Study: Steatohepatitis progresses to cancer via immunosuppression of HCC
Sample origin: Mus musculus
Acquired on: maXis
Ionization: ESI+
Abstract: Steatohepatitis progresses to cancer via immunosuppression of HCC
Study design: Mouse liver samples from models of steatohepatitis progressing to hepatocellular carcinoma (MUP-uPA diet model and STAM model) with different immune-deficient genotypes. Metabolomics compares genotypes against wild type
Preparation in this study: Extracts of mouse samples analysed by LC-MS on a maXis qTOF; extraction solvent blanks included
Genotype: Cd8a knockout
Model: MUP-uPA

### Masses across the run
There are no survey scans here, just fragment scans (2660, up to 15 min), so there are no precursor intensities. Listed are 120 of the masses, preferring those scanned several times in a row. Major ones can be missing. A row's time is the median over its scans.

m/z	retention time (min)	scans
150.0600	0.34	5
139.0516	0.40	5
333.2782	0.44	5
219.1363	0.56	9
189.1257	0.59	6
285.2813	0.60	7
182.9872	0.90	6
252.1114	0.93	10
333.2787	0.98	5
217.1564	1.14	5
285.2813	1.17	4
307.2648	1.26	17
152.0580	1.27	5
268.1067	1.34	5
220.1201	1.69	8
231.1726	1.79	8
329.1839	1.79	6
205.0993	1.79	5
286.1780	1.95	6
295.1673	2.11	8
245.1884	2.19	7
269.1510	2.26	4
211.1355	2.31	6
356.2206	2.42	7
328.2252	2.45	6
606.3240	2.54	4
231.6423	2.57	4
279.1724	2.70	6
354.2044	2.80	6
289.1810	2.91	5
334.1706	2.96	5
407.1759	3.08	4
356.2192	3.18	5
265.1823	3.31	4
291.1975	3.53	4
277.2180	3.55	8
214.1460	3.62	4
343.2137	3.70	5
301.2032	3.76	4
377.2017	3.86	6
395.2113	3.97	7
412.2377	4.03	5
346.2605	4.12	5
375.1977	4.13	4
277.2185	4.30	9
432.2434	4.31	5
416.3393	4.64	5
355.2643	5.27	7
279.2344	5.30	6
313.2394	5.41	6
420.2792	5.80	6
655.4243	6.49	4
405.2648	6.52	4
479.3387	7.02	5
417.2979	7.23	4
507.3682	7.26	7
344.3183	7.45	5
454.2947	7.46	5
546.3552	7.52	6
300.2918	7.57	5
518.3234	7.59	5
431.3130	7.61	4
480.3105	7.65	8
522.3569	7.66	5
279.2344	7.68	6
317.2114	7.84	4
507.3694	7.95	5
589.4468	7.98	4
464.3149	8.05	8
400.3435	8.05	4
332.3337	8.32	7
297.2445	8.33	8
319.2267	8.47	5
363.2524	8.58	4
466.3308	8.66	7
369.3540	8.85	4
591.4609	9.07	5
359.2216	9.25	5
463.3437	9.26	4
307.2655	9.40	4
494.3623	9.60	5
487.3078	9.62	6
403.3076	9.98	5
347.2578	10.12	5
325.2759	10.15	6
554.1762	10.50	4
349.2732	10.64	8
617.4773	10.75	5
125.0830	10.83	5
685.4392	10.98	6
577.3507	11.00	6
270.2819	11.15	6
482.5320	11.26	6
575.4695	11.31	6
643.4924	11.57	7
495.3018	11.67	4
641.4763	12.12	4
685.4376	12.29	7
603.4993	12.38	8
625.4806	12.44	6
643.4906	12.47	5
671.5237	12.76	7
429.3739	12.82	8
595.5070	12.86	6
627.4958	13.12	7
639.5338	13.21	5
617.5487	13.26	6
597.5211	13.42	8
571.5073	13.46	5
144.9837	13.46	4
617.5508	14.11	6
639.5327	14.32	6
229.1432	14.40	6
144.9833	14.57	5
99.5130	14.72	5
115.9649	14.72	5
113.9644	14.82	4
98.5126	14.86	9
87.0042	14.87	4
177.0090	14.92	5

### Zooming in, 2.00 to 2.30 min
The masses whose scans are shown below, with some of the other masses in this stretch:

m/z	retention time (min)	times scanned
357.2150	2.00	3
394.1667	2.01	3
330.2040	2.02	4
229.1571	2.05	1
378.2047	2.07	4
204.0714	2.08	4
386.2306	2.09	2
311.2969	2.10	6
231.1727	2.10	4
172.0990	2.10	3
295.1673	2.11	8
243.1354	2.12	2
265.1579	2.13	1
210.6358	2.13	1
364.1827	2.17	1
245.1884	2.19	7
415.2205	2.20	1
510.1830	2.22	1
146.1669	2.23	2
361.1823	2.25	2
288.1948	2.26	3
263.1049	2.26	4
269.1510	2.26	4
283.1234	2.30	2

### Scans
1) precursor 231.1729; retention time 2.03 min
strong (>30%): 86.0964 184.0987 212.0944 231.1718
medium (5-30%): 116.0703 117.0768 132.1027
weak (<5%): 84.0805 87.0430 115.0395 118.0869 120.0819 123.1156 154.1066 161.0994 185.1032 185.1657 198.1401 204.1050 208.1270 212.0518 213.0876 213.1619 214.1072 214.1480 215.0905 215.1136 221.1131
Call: The ion is C11H23N2O3+. A better scan would help confirm this.

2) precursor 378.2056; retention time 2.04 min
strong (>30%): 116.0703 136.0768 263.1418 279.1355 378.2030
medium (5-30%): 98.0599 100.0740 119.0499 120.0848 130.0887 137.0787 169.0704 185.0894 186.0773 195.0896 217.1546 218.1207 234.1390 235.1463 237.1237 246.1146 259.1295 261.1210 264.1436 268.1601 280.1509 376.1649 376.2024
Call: Ion C19H28N3O5+, likely [M+H]+ of C19H27N3O5; structure open. Likely class: Carboxylic acids and derivatives. A better scan would help confirm this.
Structure candidates for C19H27N3O5 [M+H]+, most likely first: Val-Tyr-Pro, CC(C)C(N)C(=O)NC(Cc1ccc(O)cc1)C(=O)N1CCCC1C(=O)O (0.11); Tyr-Val-Pro, CC(C)C(NC(=O)C(N)Cc1ccc(O)cc1)C(=O)N1CCCC1C(=O)O (0.04); something else (0.85)
Peak assignments: 98.0599: C5H8NO+; 100.0740: C5H10NO+; 116.0703: C5H10NO2+; 119.0499: C8H7O+; 136.0768: C8H10NO+; 186.0773: C8H12NO4+ (loss of C11H16N2O); 217.1546: C10H21N2O3+ (loss of C9H7NO2); 237.1237: C12H17N2O3+ (loss of C7H11NO2); 259.1295: C11H19N2O5+ (loss of C8H9N); 261.1210: C14H17N2O3+ (loss of C5H11NO2); 279.1355: C14H19N2O4+ (loss of C5H9NO); 378.2030: precursor

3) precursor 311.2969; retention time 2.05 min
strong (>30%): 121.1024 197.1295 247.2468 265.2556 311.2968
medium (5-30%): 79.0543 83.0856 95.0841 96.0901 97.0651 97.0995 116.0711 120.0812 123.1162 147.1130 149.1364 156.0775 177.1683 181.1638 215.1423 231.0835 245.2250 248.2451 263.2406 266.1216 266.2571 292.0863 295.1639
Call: Precursor loses C2H6O to 265.2556. Fragments with one fitting formula: 97.0995 C7H13+, 83.0856 C6H11+. No formula scored well. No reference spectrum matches.

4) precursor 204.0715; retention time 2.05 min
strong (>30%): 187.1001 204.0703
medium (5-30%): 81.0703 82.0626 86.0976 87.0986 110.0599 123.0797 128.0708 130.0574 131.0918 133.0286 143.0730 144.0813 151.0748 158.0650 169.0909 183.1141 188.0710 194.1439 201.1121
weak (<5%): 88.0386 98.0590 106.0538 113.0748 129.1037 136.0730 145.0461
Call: Precursor loses CH2O2 to 158.0650. Fragments with one fitting formula: 144.0813 C10H10N+, 88.0386 C3H6NO2+, 86.0976 C5H12N+, 81.0703 C6H9+. No formula scored well. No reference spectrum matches.

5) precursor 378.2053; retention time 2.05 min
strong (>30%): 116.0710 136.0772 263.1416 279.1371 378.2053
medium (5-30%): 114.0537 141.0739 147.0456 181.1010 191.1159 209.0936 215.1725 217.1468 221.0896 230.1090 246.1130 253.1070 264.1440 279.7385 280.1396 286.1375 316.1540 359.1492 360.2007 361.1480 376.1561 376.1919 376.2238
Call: Ion C19H28N3O5+, likely [M+H]+ of C19H27N3O5; structure open. Likely class: Carboxylic acids and derivatives. A better scan would help confirm this.
Structure candidates for C19H27N3O5 [M+H]+, most likely first: Val-Tyr-Pro, CC(C)C(N)C(=O)NC(Cc1ccc(O)cc1)C(=O)N1CCCC1C(=O)O (0.12); Tyr-Val-Pro, CC(C)C(NC(=O)C(N)Cc1ccc(O)cc1)C(=O)N1CCCC1C(=O)O (0.04); something else (0.84)
Peak assignments: 114.0537: C5H8NO2+; 116.0710: C5H10NO2+; 136.0772: C8H10NO+; 147.0456: C9H7O2+; 181.1010: C14H13+ (loss of C5H15N3O5); 191.1159: C11H15N2O+ (loss of C8H13NO4); 209.0936: C10H13N2O3+ (loss of C9H15NO2); 221.0896: C11H13N2O3+ (loss of C8H15NO2); 246.1130: C14H16NO3+ (loss of C5H12N2O2); 253.1070: C13H17O5+ (loss of C6H11N3); 286.1375: C12H20N3O5+ (loss of C7H8); 316.1540: C18H22NO4+ (loss of CH6N2O); 378.2053: precursor

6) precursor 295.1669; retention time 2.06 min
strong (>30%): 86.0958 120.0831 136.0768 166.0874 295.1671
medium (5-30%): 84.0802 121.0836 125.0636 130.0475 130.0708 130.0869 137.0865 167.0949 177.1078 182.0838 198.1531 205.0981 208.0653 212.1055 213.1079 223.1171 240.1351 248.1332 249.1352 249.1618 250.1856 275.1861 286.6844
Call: Tentatively H-Tyr-Leu-OH, CC(C)CC(NC(=O)C(N)Cc1ccc(O)cc1)C(=O)O or a related isomer (C15H22N2O4, [M+H]+). Likely class: Carboxylic acids and derivatives.
Peak assignments: 84.0802: C5H10N+; 86.0958: C5H12N+; 130.0869: C6H12NO2+ (loss of C9H11NO2); 136.0768: C8H10NO+ (loss of C7H13NO3); 166.0874: C9H12NO2+ (loss of C6H11NO2); 205.0981: C11H13N2O2+ (loss of C4H10O2); 212.1055: C14H14NO+; 249.1618: C14H21N2O2+ (loss of CH2O2); 295.1671: precursor

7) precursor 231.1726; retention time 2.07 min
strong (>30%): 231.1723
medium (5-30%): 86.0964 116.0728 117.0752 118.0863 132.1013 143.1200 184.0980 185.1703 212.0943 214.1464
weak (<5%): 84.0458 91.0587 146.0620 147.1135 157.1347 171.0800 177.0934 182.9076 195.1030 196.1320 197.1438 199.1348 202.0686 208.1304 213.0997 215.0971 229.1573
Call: The ion is C11H23N2O3+. A better scan would help confirm this.

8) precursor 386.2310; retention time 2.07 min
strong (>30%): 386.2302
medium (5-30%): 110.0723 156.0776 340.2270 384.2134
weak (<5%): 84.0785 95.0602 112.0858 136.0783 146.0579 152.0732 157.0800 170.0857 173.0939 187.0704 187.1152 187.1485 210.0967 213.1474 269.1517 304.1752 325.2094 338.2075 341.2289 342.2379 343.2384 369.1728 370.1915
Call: Best ion formula, uncertain: C18H32N3O6+. A better scan would help confirm this.

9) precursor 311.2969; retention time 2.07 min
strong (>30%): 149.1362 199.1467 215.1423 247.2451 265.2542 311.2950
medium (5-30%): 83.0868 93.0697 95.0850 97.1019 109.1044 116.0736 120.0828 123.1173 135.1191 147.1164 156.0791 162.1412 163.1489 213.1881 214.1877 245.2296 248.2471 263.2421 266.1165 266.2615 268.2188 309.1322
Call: Precursor loses C2H6O to 265.2542. Fragments with one fitting formula: 123.1173 C9H15+, 97.1019 C7H13+, 83.0868 C6H11+. No formula scored well. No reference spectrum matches.

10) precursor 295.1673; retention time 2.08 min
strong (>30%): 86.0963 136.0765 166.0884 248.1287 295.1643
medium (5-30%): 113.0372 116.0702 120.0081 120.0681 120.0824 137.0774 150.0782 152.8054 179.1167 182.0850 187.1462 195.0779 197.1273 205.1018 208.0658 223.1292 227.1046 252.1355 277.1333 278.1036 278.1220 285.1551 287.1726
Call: Tentatively H-Tyr-Leu-OH, CC(C)CC(NC(=O)C(N)Cc1ccc(O)cc1)C(=O)O or a related isomer (C15H22N2O4, [M+H]+). Likely class: Carboxylic acids and derivatives.
Peak assignments: 86.0963: C5H12N+; 113.0372: C9H5+; 116.0702: C5H10NO2+ (loss of C10H13NO2); 120.0824: C8H10N+ (loss of C7H13NO4); 136.0765: C8H10NO+ (loss of C7H13NO3); 179.1167: C10H15N2O+ (loss of C5H8O3); 187.1462: C14H19+ (loss of CH4N2O4); 195.0779: C9H11N2O3+ (loss of C6H12O); 197.1273: C10H17N2O2+ (loss of C5H6O2); 248.1287: C14H18NO3+ (loss of CH5NO); 295.1643: precursor

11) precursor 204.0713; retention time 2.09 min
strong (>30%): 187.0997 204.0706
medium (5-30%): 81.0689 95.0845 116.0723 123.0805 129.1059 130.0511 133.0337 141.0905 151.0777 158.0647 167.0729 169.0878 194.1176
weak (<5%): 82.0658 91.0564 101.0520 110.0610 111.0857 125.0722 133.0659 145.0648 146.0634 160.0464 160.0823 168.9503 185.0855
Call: Best ion formula, uncertain: C8H14NO3S+. A better scan would help confirm this.

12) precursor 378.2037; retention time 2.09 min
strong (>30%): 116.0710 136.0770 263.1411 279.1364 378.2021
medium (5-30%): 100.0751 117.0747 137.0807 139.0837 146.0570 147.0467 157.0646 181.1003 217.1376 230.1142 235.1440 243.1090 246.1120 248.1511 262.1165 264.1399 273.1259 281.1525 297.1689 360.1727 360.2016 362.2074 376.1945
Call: Ion C19H28N3O5+, likely [M+H]+ of C19H27N3O5; structure open. Likely class: Carboxylic acids and derivatives.
Structure candidates for C19H27N3O5 [M+H]+, most likely first: Val-Tyr-Pro, CC(C)C(N)C(=O)NC(Cc1ccc(O)cc1)C(=O)N1CCCC1C(=O)O (0.13); Tyr-Val-Pro, CC(C)C(NC(=O)C(N)Cc1ccc(O)cc1)C(=O)N1CCCC1C(=O)O (0.04); something else (0.83)
Peak assignments: 100.0751: C5H10NO+; 116.0710: C5H10NO2+; 136.0770: C8H10NO+; 157.0646: C11H9O+; 181.1003: C14H13+ (loss of C5H15N3O5); 230.1142: C9H16N3O4+ (loss of C10H12O); 235.1440: C13H19N2O2+ (loss of C6H9NO3); 246.1120: C14H16NO3+ (loss of C5H12N2O2); 262.1165: C13H16N3O3+ (loss of C6H12O2); 264.1399: C18H18NO+; 297.1689: C16H25O5+ (loss of C3H3N3); 378.2021: precursor

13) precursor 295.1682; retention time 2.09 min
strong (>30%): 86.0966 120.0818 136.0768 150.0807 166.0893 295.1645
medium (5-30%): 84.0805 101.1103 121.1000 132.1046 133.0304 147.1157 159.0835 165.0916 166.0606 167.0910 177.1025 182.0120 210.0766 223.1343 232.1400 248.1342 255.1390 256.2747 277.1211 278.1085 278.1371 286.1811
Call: Ion C15H23N2O4+, likely [M+H]+ of C15H22N2O4; structure open. A better scan would help confirm this.
Peak assignments: 84.0805: C5H10N+; 86.0966: C5H12N+; 120.0818: C8H10N+ (loss of C7H13NO4); 121.1000: C9H13+ (loss of C6H10N2O4); 136.0768: C8H10NO+ (loss of C7H13NO3); 147.1157: C11H15+ (loss of C4H8N2O4); 165.0916: C10H13O2+ (loss of C5H10N2O2); 177.1025: C10H13N2O+ (loss of C5H10O3); 210.0766: C10H12NO4+ (loss of C5H11N); 223.1343: C13H19O3+ (loss of C2H4N2O); 278.1371: C15H20NO4+ (loss of NH3); 295.1645: precursor

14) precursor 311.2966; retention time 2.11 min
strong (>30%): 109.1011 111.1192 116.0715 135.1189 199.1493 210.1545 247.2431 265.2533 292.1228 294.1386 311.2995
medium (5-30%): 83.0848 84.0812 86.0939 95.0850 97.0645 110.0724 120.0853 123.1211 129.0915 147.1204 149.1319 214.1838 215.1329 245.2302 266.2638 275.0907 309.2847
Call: Precursor loses C2H6O to 265.2533. Fragments with one fitting formula: 84.0812 C5H10N+, 83.0848 C6H11+. No formula scored well. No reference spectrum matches.

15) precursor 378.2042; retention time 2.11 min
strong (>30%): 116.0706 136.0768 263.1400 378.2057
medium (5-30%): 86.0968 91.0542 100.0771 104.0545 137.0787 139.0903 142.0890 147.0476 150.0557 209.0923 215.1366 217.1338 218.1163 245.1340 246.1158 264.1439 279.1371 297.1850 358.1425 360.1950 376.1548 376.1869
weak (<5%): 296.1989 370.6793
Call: Tentatively Val-Tyr-Pro, CC(C)C(N)C(=O)NC(Cc1ccc(O)cc1)C(=O)N1CCCC1C(=O)O or a related isomer (C19H27N3O5, [M+H]+). Likely class: Carboxylic acids and derivatives.
Structure candidates for C19H27N3O5 [M+H]+, most likely first: Val-Tyr-Pro, CC(C)C(N)C(=O)NC(Cc1ccc(O)cc1)C(=O)N1CCCC1C(=O)O (0.13); NCCCCC(=O)NC(Cc1ccc(O)cc1)C(=O)N1CCCC1C(=O)O (in silico) (0.11); Tyr-Val-Pro, CC(C)C(NC(=O)C(N)Cc1ccc(O)cc1)C(=O)N1CCCC1C(=O)O (0.07); something else (0.69)
Peak assignments: 86.0968: C5H12N+; 91.0542: C7H7+; 100.0771: C5H10NO+; 116.0706: C5H10NO2+; 136.0768: C8H10NO+; 150.0557: C8H8NO2+; 209.0923: C10H13N2O3+ (loss of C9H15NO2); 215.1366: C10H19N2O3+ (loss of C9H9NO2); 217.1338: C13H17N2O+ (loss of C6H11NO4); 218.1163: C13H16NO2+ (loss of C6H12N2O3); 263.1400: C14H19N2O3+ (loss of C5H9NO2); 296.1989: C15H26N3O3+ (loss of C4H2O2); 360.1950: C19H26N3O4+ (loss of H2O); 378.2057: precursor

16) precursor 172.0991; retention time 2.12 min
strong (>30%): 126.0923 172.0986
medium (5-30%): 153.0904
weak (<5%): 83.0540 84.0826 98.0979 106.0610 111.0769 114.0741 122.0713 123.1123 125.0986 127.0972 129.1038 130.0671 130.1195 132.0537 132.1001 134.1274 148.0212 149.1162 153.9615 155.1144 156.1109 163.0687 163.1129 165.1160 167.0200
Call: Precursor loses CH2O2 to 126.0923. No formula scored well. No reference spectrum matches.

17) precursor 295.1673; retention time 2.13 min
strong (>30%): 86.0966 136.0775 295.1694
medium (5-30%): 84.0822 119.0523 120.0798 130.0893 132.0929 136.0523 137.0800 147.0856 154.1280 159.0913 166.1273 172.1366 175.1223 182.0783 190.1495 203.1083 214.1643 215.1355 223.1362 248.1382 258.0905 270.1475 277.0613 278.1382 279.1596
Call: Fragments with one fitting formula: 86.0966 C5H12N+, 84.0822 C5H10N+. Tentative formulas, best first: C12H27N2O4S+, score 0.16. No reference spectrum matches.

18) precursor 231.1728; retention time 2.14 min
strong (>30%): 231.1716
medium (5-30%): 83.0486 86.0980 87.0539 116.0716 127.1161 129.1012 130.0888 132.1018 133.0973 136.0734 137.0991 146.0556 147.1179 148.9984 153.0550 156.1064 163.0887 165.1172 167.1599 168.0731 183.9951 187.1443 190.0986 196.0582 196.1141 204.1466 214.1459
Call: Best ion formula, uncertain: C11H23N2O3+. A better scan would help confirm this.

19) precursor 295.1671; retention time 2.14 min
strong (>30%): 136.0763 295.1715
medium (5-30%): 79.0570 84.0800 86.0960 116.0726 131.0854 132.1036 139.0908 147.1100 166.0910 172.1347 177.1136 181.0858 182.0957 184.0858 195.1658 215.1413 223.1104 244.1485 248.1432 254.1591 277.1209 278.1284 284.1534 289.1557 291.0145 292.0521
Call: Best ion formula, uncertain: C15H23N2O4+. Likely class: Carboxylic acids and derivatives.
Peak assignments: 84.0800: C5H10N+; 86.0960: C5H12N+; 131.0854: C10H11+ (loss of C5H12N2O4); 136.0763: C8H10NO+ (loss of C7H13NO3); 172.1347: C9H18NO2+ (loss of C6H5NO2); 181.0858: C10H13O3+ (loss of C5H10N2O); 182.0957: C13H12N+

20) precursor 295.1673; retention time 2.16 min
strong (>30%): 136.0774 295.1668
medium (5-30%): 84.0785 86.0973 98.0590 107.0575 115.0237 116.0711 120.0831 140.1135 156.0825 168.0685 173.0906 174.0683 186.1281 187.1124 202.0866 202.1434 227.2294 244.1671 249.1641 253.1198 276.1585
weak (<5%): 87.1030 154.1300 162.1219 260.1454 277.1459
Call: Ion C15H23N2O4+, likely [M+H]+ of C15H22N2O4; structure open.

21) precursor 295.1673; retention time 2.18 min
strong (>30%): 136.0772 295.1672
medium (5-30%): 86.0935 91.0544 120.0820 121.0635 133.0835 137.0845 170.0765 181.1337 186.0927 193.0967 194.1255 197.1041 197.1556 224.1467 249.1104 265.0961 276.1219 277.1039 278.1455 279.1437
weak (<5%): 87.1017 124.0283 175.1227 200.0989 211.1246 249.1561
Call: Tentatively H-Tyr-Leu-OH, CC(C)CC(NC(=O)C(N)Cc1ccc(O)cc1)C(=O)O or a related isomer (C15H22N2O4, [M+H]+). Likely class: Carboxylic acids and derivatives.
Structure candidates for C15H22N2O4 [M+H]+, most likely first: H-Tyr-Leu-OH, CC(C)CC(NC(=O)C(N)Cc1ccc(O)cc1)C(=O)O (0.12); CCCCC(NC(=O)C(N)Cc1ccc(O)cc1)C(=O)O (0.03); something else (0.85)
Peak assignments: 91.0544: C7H7+; 120.0820: C8H10N+ (loss of C7H13NO4); 121.0635: C8H9O+ (loss of C7H14N2O3); 136.0772: C8H10NO+ (loss of C7H13NO3); 175.1227: C11H15N2+ (loss of C4H8O4); 181.1337: C10H17N2O+ (loss of C5H6O3); 186.0927: C12H12NO+; 193.0967: C10H13N2O2+ (loss of C5H10O2); 211.1246: C14H15N2+; 249.1104: C14H17O4+ (loss of CH6N2); 295.1672: precursor

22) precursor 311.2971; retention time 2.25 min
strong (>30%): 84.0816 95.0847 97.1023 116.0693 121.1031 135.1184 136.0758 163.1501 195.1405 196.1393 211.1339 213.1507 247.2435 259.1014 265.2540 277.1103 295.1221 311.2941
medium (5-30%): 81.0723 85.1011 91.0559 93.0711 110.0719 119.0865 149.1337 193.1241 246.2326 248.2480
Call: Precursor loses C2H6O to 265.2540. Fragments with one fitting formula: 97.1023 C7H13+, 93.0711 C7H9+, 85.1011 C6H13+, 84.0816 C5H10N+. No formula scored well. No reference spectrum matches.

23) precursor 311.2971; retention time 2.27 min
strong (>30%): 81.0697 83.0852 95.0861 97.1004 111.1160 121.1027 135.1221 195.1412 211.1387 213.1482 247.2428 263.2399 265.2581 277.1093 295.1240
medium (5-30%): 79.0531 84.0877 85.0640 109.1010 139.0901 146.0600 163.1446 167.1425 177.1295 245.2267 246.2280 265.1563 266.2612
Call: Fragments with one fitting formula: 111.1160 C8H15+, 97.1004 C7H13+, 95.0861 C7H11+, 83.0852 C6H11+. No formula scored well. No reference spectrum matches.

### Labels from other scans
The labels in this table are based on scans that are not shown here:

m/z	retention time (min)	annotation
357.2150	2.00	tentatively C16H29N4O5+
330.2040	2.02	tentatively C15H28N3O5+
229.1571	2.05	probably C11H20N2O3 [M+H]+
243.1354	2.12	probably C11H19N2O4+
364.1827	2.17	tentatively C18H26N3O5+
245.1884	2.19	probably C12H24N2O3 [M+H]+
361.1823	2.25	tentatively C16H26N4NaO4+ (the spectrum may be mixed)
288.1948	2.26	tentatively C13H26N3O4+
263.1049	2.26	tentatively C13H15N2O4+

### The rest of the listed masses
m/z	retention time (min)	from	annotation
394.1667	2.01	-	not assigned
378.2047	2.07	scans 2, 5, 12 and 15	tentatively Val-Tyr-Pro or an isomer, C19H27N3O5 [M+H]+
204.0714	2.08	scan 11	tentatively C8H14NO3S+
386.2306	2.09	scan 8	tentatively C18H32N3O6+
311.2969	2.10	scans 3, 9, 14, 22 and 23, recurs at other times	not assigned (perhaps background, or a peak's tail)
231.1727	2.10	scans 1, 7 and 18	probably C11H23N2O3+
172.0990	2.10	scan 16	not assigned
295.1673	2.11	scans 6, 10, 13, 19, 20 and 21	tentatively H-Tyr-Leu-OH or an isomer, C15H22N2O4 [M+H]+
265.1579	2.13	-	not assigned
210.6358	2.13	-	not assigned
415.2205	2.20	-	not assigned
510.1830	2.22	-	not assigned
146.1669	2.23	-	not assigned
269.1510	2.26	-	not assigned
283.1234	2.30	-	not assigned